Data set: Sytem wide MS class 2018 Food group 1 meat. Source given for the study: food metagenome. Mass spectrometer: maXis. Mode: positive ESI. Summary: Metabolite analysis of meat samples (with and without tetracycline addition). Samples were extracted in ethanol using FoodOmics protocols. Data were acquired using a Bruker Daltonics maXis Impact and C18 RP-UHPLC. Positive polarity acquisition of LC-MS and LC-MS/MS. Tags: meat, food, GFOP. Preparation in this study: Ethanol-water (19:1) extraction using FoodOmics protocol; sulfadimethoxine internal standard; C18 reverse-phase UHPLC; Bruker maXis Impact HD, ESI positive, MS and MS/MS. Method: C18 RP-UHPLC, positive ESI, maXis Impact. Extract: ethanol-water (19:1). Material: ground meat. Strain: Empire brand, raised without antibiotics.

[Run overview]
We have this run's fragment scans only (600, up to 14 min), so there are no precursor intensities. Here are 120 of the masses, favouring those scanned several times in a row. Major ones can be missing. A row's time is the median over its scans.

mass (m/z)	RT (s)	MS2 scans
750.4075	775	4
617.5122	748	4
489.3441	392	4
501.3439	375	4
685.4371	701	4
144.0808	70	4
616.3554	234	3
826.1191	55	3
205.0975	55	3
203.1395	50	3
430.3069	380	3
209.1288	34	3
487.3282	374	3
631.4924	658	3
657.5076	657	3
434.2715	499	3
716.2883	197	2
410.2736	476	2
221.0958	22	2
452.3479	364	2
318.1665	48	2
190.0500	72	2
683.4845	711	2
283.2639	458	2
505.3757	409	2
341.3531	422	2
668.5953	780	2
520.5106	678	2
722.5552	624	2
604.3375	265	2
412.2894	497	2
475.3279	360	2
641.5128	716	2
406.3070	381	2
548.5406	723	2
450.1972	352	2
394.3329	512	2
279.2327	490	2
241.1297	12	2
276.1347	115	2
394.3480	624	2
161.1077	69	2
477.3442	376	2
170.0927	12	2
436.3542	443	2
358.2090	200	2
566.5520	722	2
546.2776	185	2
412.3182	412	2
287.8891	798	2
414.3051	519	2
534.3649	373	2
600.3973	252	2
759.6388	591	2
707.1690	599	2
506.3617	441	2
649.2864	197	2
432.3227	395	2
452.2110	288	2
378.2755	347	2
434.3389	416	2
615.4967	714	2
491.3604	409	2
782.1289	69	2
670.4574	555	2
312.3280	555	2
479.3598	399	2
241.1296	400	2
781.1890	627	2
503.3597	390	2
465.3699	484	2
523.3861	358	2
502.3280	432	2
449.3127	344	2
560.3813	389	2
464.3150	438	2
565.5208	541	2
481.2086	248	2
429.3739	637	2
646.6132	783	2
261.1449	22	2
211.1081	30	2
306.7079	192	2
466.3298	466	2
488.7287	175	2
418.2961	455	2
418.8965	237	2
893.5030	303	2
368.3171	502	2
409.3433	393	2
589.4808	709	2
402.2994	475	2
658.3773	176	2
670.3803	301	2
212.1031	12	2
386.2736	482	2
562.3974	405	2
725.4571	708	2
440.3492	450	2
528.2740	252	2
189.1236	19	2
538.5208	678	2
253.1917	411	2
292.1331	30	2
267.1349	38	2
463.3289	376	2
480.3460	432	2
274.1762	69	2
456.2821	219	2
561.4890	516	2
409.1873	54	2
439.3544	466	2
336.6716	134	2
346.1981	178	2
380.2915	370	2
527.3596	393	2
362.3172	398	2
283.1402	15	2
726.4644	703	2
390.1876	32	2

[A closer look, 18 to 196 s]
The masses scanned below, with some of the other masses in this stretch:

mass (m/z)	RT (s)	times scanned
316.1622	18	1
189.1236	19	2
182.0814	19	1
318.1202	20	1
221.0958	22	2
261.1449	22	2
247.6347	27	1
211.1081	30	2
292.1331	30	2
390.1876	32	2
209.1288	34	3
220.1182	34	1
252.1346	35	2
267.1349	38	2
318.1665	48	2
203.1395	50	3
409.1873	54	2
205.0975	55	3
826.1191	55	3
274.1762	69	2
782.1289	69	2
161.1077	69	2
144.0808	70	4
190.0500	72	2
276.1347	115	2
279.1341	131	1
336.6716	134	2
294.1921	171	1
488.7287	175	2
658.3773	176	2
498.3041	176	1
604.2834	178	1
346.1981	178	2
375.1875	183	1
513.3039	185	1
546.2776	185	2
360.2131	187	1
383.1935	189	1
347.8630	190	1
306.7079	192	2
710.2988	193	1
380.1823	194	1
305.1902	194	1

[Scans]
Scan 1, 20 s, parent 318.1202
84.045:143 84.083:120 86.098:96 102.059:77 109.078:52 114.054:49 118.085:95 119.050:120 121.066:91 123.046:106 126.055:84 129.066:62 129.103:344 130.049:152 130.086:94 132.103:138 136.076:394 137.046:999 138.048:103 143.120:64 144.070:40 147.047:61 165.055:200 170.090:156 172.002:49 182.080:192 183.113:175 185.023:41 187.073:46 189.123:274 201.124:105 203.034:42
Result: Small ions: 136.076 C8H10NO+, 130.086 C6H12NO2+, 130.049 C5H8NO3+, 129.103 C6H13N2O+, 129.066 C5H9N2O2+, 126.055 C6H8NO2+, 121.066 C8H9O+, 84.045 C4H6NO+. Ranked ion formulas (unconfirmed): C14H16N5O4+ 0.15. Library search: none.

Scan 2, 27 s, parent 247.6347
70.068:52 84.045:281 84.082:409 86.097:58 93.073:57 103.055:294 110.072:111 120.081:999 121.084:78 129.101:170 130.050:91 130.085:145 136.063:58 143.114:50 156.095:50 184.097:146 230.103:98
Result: Formula: undetermined. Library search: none.

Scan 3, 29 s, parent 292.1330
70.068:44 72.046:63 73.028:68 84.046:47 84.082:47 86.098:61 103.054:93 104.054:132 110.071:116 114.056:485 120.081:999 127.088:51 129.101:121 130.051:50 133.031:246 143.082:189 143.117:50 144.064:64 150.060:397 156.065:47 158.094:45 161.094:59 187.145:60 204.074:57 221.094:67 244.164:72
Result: Small ions: 143.082 C6H11N2O2+, 120.081 C8H10N+, 114.056 C5H8NO2+, 103.054 C8H7+, 73.028 C3H5O2+. Formula: undetermined. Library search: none.

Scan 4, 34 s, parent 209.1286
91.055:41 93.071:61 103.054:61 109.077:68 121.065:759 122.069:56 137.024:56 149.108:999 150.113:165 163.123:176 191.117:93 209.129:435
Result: Ion formula C11H17N2O2+; adduct and structure open. This scan alone may not settle the call.
Fragment ions:
  m/z 209.129 C11H17N2O2+ (precursor)
  m/z 163.123 C10H15N2+
  m/z 149.108 C9H13N2+
  m/z 121.065 C8H9O+
  m/z 109.077 C6H9N2+
  m/z 103.054 C8H7+
  m/z 93.071 C7H9+
  m/z 91.055 C7H7+

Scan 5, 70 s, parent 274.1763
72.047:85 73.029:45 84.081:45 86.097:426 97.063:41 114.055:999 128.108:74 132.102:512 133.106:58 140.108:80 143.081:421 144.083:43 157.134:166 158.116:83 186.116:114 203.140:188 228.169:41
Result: Likely formula C12H23N3O4 ([M+H]+, ion C12H24N3O4+).
Fragment ions:
  m/z 203.140 C9H19N2O3+
  m/z 186.116 C12H14N2+•
  m/z 157.134 C8H17N2O+
  m/z 143.081 C6H11N2O2+
  m/z 140.108 C8H14NO+
  m/z 132.102 C6H14NO2+
  m/z 128.108 C7H14NO+
  m/z 114.055 C5H8NO2+
  m/z 86.097 C5H12N+
  m/z 84.081 C5H10N+
  m/z 73.029 C3H5O2+

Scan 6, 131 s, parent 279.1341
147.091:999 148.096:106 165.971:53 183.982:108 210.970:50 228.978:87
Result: [M+H]+ of C14H18N2O4, probably alpha-ribazole, Cc1cc2ncn(C3OC(CO)C(O)C3O)c2cc1C.
Structure candidates for C14H18N2O4 [M+H]+, most likely first:
  alpha-ribazole, Cc1cc2ncn(C3OC(CO)C(O)C3O)c2cc1C (0.77)
  not listed (0.23)
Fragment ions:
  m/z 147.091 C9H11N2+

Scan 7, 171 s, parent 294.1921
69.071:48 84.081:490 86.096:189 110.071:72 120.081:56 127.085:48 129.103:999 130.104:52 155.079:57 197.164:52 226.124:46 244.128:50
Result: Small ions: 129.103 C6H13N2O+, 110.071 C5H8N3+, 86.096 C5H12N+, 84.081 C5H10N+. Formula: undetermined. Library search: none.

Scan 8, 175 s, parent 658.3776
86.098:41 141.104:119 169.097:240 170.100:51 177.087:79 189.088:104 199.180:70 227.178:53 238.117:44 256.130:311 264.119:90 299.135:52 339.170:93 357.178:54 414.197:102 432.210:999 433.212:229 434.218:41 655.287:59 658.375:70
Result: Likely formula C29H51N7O10 ([M+H]+, ion C29H52N7O10+).
Fragment ions:
  m/z 658.375 C29H52N7O10+ (precursor)
  m/z 432.210 C17H30N5O8+
  m/z 357.178 C15H25N4O6+
  m/z 264.119 C9H18N3O6+
  m/z 256.130 C11H18N3O4+
  m/z 199.180 C11H23N2O+
  m/z 177.087 C6H13N2O4+
  m/z 169.097 C8H13N2O2+

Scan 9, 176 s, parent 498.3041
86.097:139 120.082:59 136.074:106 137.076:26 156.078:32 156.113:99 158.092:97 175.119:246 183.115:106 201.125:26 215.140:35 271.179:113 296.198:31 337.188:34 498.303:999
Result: Small ions: 158.092 C6H12N3O2+, 156.113 C7H14N3O+, 120.082 C8H10N+, 86.097 C5H12N+. Formula: undetermined. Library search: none.

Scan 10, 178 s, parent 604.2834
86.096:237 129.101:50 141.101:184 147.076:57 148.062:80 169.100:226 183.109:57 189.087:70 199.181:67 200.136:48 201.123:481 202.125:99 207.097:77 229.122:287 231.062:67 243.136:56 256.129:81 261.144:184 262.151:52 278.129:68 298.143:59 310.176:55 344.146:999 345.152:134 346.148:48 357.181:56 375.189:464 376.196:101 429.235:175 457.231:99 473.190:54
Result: Likely formula C25H41N5O12 ([M+H]+, ion C25H42N5O12+).
Structure candidates for C25H41N5O12 [M+H]+, most likely first:
  CCC(C)C(N)C(=O)NC(CC(=O)O)C(=O)NC(CC(=O)O)C(=O)NC(C(=O)NC(CCC(=O)O)C(=O)O)C(C)CC (in silico) (0.07)
  CCC(C)C(NC(=O)C(CC(=O)O)NC(=O)C(CC(=O)O)NC(=O)C(N)CC(C)C)C(=O)NC(CCC(=O)O)C(=O)O (in silico) (0.05)
  not listed (0.88)
Fragment ions:
  m/z 473.190 C19H29N4O10+
  m/z 376.196 C15H28N4O7+•
  m/z 375.189 C15H27N4O7+
  m/z 346.148 C10H24N3O10+
  m/z 344.146 C14H22N3O7+
  m/z 310.176 C15H24N3O4+
  m/z 278.129 C17H16N3O+
  m/z 262.151 C9H20N5O4+
  m/z 256.129 C11H18N3O4+
  m/z 231.062 C8H11N2O6+
  m/z 229.122 C15H17O2+
  m/z 207.097 C7H15N2O5+
  m/z 201.123 C9H17N2O3+
  m/z 199.181 C11H23N2O+
  m/z 189.087 C7H13N2O4+
  m/z 183.109 C4H15N4O4+
  m/z 86.096 C5H12N+

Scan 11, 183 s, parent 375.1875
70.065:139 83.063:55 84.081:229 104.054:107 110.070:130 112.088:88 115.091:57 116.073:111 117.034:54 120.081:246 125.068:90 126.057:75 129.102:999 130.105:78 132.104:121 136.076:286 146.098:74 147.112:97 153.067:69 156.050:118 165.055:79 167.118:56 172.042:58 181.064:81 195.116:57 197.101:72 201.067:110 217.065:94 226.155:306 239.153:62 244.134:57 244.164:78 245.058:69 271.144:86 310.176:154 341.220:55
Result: Small ions: 120.081 C8H10N+, 84.081 C5H10N+, 70.065 C4H8N+. Formula: undetermined. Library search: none.

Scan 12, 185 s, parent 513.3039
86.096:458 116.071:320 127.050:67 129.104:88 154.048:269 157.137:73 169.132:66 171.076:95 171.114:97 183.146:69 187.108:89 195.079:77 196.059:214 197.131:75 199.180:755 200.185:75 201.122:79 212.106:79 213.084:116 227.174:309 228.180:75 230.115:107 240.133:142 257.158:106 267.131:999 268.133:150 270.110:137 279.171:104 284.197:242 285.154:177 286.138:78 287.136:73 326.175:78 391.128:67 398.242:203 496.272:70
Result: Best ion formula, uncertain: C23H41N6O7+. The call may need more than this one scan.
Structure candidates for C23H40N6O7 [M+H]+, most likely first:
  CC(N)C(=O)NC(C(=O)N1CCCC1C(=O)NC(C(=O)NC(CCC(N)=O)C(=O)O)C(C)C)C(C)C (in silico) (0.14)
  not listed (0.86)
Fragment ions:
  m/z 398.242 C18H32N5O5+
  m/z 326.175 C20H24NO3+
  m/z 287.136 C11H19N4O5+
  m/z 284.197 C14H26N3O3+
  m/z 279.171 C15H23N2O3+
  m/z 270.110 C11H16N3O5+
  m/z 267.131 C8H19N4O6+
  m/z 257.158 C6H21N6O5+
  m/z 187.108 C8H15N2O3+
  m/z 171.114 C8H15N2O2+
  m/z 171.076 C7H11N2O3+
  m/z 127.050 C5H7N2O2+
  m/z 116.071 C5H10NO2+
  m/z 86.096 C5H12N+

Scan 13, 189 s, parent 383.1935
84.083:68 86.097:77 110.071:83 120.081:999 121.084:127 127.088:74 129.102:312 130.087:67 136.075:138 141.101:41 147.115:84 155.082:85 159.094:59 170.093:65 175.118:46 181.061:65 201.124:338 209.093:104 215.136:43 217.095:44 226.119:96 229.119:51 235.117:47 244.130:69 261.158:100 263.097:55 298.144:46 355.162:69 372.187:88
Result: Small ions: 170.093 C7H12N3O2+, 130.087 C6H12NO2+, 120.081 C8H10N+, 110.071 C5H8N3+. Formula: undetermined. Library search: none.

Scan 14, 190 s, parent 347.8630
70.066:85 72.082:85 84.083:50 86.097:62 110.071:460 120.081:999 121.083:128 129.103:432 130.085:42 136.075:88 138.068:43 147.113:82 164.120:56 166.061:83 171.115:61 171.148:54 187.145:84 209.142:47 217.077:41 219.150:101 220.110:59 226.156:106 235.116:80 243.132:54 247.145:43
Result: Small ions: 147.113 C6H15N2O2+, 129.103 C6H13N2O+, 120.081 C8H10N+, 110.071 C5H8N3+, 86.097 C5H12N+, 70.066 C4H8N+. Formula: undetermined. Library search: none.

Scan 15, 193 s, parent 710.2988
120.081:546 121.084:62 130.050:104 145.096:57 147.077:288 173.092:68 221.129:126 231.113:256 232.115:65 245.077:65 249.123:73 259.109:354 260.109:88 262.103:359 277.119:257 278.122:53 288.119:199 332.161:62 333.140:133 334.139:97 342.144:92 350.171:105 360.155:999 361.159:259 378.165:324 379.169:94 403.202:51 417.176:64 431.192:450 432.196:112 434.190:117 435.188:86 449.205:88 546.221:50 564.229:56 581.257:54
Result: Small ions: 173.092 C7H13N2O3+, 147.077 C5H11N2O3+, 130.050 C5H8NO3+, 120.081 C8H10N+. Formula: undetermined. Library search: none.

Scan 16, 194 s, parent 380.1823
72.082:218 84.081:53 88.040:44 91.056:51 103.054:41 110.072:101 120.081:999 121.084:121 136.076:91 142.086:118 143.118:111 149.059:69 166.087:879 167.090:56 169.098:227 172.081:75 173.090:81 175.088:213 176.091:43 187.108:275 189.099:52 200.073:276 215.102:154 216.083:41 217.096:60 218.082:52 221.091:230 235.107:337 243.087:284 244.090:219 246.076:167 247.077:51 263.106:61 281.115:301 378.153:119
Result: Likely formula C18H25N3O6 ([M+H]+, ion C18H26N3O6+).
Fragment ions:
  m/z 281.115 C16H15N3O2+•
  m/z 246.076 C13H12NO4+
  m/z 243.087 C11H15O6+
  m/z 218.082 C12H12NO3+
  m/z 215.102 C9H15N2O4+
  m/z 187.108 C8H15N2O3+
  m/z 169.098 C8H13N2O2+
  m/z 166.087 C9H12NO2+
  m/z 143.118 C7H15N2O+
  m/z 142.086 C7H12NO2+
  m/z 136.076 C8H10NO+
  m/z 120.081 C8H10N+
  m/z 110.072 C5H8N3+
  m/z 103.054 C8H7+
  m/z 88.040 C3H6NO2+
  m/z 84.081 C5H10N+
  m/z 72.082 C4H10N+

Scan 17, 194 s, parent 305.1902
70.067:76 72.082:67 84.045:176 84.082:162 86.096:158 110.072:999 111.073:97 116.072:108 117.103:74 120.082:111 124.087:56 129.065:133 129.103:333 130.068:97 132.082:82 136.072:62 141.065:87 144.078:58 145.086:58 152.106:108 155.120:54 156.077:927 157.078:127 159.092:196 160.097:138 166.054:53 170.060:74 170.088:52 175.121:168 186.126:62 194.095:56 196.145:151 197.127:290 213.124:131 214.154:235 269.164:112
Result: Small ions: 145.086 C7H13O3+, 129.103 C6H13N2O+, 117.103 C5H13N2O+, 116.072 C5H10NO2+, 86.096 C5H12N+, 84.082 C5H10N+, 84.045 C4H6NO+, 72.082 C4H10N+. Formula: undetermined. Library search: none.

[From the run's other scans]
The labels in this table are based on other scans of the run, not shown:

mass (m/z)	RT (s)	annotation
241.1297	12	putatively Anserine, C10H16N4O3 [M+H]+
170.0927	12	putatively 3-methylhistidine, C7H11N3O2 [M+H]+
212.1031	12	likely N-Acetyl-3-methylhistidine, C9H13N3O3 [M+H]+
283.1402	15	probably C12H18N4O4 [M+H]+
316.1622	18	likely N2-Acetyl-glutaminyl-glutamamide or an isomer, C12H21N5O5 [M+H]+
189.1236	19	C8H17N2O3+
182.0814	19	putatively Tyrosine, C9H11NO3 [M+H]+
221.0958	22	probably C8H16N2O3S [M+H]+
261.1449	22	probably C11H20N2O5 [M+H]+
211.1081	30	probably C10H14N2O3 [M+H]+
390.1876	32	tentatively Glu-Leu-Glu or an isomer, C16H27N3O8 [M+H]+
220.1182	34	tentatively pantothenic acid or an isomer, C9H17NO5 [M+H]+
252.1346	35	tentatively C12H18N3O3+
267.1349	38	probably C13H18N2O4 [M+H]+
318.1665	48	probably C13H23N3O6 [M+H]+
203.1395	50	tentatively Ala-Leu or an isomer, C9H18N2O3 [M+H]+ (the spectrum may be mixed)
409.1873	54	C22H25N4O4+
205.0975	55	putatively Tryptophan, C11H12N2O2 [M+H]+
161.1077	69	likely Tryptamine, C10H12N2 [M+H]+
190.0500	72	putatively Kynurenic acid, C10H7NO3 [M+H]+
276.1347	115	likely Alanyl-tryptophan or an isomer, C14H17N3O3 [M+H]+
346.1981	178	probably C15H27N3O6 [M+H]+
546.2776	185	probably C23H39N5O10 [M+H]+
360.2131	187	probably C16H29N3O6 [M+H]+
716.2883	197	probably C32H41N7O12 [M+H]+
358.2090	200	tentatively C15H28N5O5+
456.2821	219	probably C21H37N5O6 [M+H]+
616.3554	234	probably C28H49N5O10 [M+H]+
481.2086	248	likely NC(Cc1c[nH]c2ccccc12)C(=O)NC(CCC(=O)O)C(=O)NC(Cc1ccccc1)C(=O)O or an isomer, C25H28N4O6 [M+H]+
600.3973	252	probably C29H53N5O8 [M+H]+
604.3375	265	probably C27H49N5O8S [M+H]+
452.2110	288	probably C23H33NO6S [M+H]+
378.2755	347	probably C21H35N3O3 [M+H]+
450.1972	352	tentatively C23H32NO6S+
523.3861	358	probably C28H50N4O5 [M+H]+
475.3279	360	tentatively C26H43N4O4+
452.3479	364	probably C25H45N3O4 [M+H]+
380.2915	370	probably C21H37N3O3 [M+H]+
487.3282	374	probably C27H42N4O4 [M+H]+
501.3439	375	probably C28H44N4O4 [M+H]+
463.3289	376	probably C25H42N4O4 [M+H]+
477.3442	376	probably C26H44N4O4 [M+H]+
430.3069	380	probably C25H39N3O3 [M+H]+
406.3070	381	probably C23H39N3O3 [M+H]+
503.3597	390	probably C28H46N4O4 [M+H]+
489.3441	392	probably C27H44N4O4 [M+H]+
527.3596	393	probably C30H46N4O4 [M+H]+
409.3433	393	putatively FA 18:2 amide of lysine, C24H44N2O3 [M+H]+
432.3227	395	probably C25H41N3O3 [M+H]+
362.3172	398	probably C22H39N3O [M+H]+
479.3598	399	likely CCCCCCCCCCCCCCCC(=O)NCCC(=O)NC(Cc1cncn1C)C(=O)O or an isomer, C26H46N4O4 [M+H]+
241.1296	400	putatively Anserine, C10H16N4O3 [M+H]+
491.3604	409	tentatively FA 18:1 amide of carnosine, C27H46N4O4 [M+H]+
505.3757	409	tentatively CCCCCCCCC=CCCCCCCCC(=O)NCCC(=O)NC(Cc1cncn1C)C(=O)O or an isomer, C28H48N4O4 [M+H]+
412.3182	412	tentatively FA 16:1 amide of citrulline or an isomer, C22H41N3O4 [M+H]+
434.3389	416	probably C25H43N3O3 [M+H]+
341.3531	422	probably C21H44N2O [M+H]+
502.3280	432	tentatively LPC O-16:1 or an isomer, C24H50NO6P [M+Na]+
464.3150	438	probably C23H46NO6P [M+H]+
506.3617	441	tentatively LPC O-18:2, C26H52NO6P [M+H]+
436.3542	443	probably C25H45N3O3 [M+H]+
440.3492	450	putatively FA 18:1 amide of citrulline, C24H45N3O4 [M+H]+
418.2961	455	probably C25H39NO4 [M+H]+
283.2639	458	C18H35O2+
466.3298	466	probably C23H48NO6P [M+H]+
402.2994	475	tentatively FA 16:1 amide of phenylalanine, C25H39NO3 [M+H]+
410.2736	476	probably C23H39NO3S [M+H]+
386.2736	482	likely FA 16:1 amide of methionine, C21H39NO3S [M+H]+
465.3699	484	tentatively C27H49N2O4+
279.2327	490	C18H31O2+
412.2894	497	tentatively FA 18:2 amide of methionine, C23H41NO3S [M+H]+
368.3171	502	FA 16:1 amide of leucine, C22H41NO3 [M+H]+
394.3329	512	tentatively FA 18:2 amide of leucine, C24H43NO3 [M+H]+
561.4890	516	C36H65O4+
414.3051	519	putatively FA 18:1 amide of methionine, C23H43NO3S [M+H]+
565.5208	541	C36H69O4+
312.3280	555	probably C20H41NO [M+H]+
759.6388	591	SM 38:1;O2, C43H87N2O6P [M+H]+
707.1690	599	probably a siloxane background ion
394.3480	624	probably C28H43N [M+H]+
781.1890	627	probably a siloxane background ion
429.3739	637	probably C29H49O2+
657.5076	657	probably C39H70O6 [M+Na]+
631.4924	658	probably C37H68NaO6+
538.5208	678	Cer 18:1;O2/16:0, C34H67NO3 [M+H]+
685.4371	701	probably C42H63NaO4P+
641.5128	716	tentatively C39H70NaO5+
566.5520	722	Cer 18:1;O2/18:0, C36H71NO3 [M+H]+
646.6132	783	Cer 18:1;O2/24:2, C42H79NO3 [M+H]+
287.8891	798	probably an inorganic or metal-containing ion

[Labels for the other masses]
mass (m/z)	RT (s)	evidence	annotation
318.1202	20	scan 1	not assigned
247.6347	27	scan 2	not assigned
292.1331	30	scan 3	not assigned
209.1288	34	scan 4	probably C11H17N2O2+
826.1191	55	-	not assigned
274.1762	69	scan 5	probably C12H23N3O4 [M+H]+
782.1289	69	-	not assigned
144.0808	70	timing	probably [M+H-NH3]+ of the molecule that gives 161.1077 (likely Tryptamine)
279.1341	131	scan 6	likely alpha-ribazole, C14H18N2O4 [M+H]+
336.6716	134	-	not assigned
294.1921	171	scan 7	not assigned
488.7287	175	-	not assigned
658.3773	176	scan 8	probably C29H51N7O10 [M+H]+
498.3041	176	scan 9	not assigned
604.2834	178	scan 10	probably C25H41N5O12 [M+H]+
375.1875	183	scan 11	not assigned
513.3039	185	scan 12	tentatively C23H41N6O7+
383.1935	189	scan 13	not assigned
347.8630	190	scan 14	not assigned
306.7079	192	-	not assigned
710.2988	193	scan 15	not assigned
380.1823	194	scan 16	probably C18H25N3O6 [M+H]+
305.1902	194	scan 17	not assigned
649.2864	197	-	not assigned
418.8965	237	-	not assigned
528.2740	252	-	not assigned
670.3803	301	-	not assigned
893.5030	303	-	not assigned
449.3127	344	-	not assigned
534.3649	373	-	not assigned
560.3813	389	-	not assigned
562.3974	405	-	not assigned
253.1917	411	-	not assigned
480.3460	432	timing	probably [M+H]+ of the molecule that gives 502.3280 (tentatively LPC O-16:1 or an isomer)
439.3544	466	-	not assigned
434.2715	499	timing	probably [M+Na]+ of the molecule that gives 412.2894 (tentatively FA 18:2 amide of methionine)
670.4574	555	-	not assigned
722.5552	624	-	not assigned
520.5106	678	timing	probably [M+H-H2O]+ of the molecule that gives 538.5208 (Cer 18:1;O2/16:0)
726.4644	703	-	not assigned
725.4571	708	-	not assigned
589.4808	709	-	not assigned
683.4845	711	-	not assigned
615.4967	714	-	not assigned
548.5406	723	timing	probably [M+H-H2O]+ of the molecule that gives 566.5520 (Cer 18:1;O2/18:0)
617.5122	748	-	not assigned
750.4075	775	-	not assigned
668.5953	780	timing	probably [M+Na]+ of the molecule that gives 646.6132 (Cer 18:1;O2/24:2)

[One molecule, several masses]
- At 69 s, 2 masses probably come from one molecule, likely Tryptamine (C10H12N2): 161.1077 [M+H]+ and 144.0808 [M+H-NH3]+.
- At 432 s, 2 masses probably come from one molecule, tentatively LPC O-16:1 or an isomer (C24H50NO6P): 502.3280 [M+Na]+ and 480.3460 [M+H]+.
- At 497 s, 2 masses probably come from one molecule, tentatively FA 18:2 amide of methionine (C23H41NO3S): 412.2894 [M+H]+ and 434.2715 [M+Na]+.
- At 678 s, 2 masses probably come from one molecule, Cer 18:1;O2/16:0 (C34H67NO3): 538.5208 [M+H]+ and 520.5106 [M+H-H2O]+.
- At 722 s, 2 masses probably come from one molecule, Cer 18:1;O2/18:0 (C36H71NO3): 566.5520 [M+H]+ and 548.5406 [M+H-H2O]+.
- At 783 s, 2 masses probably come from one molecule, Cer 18:1;O2/24:2 (C42H79NO3): 646.6132 [M+H]+ and 668.5953 [M+Na]+.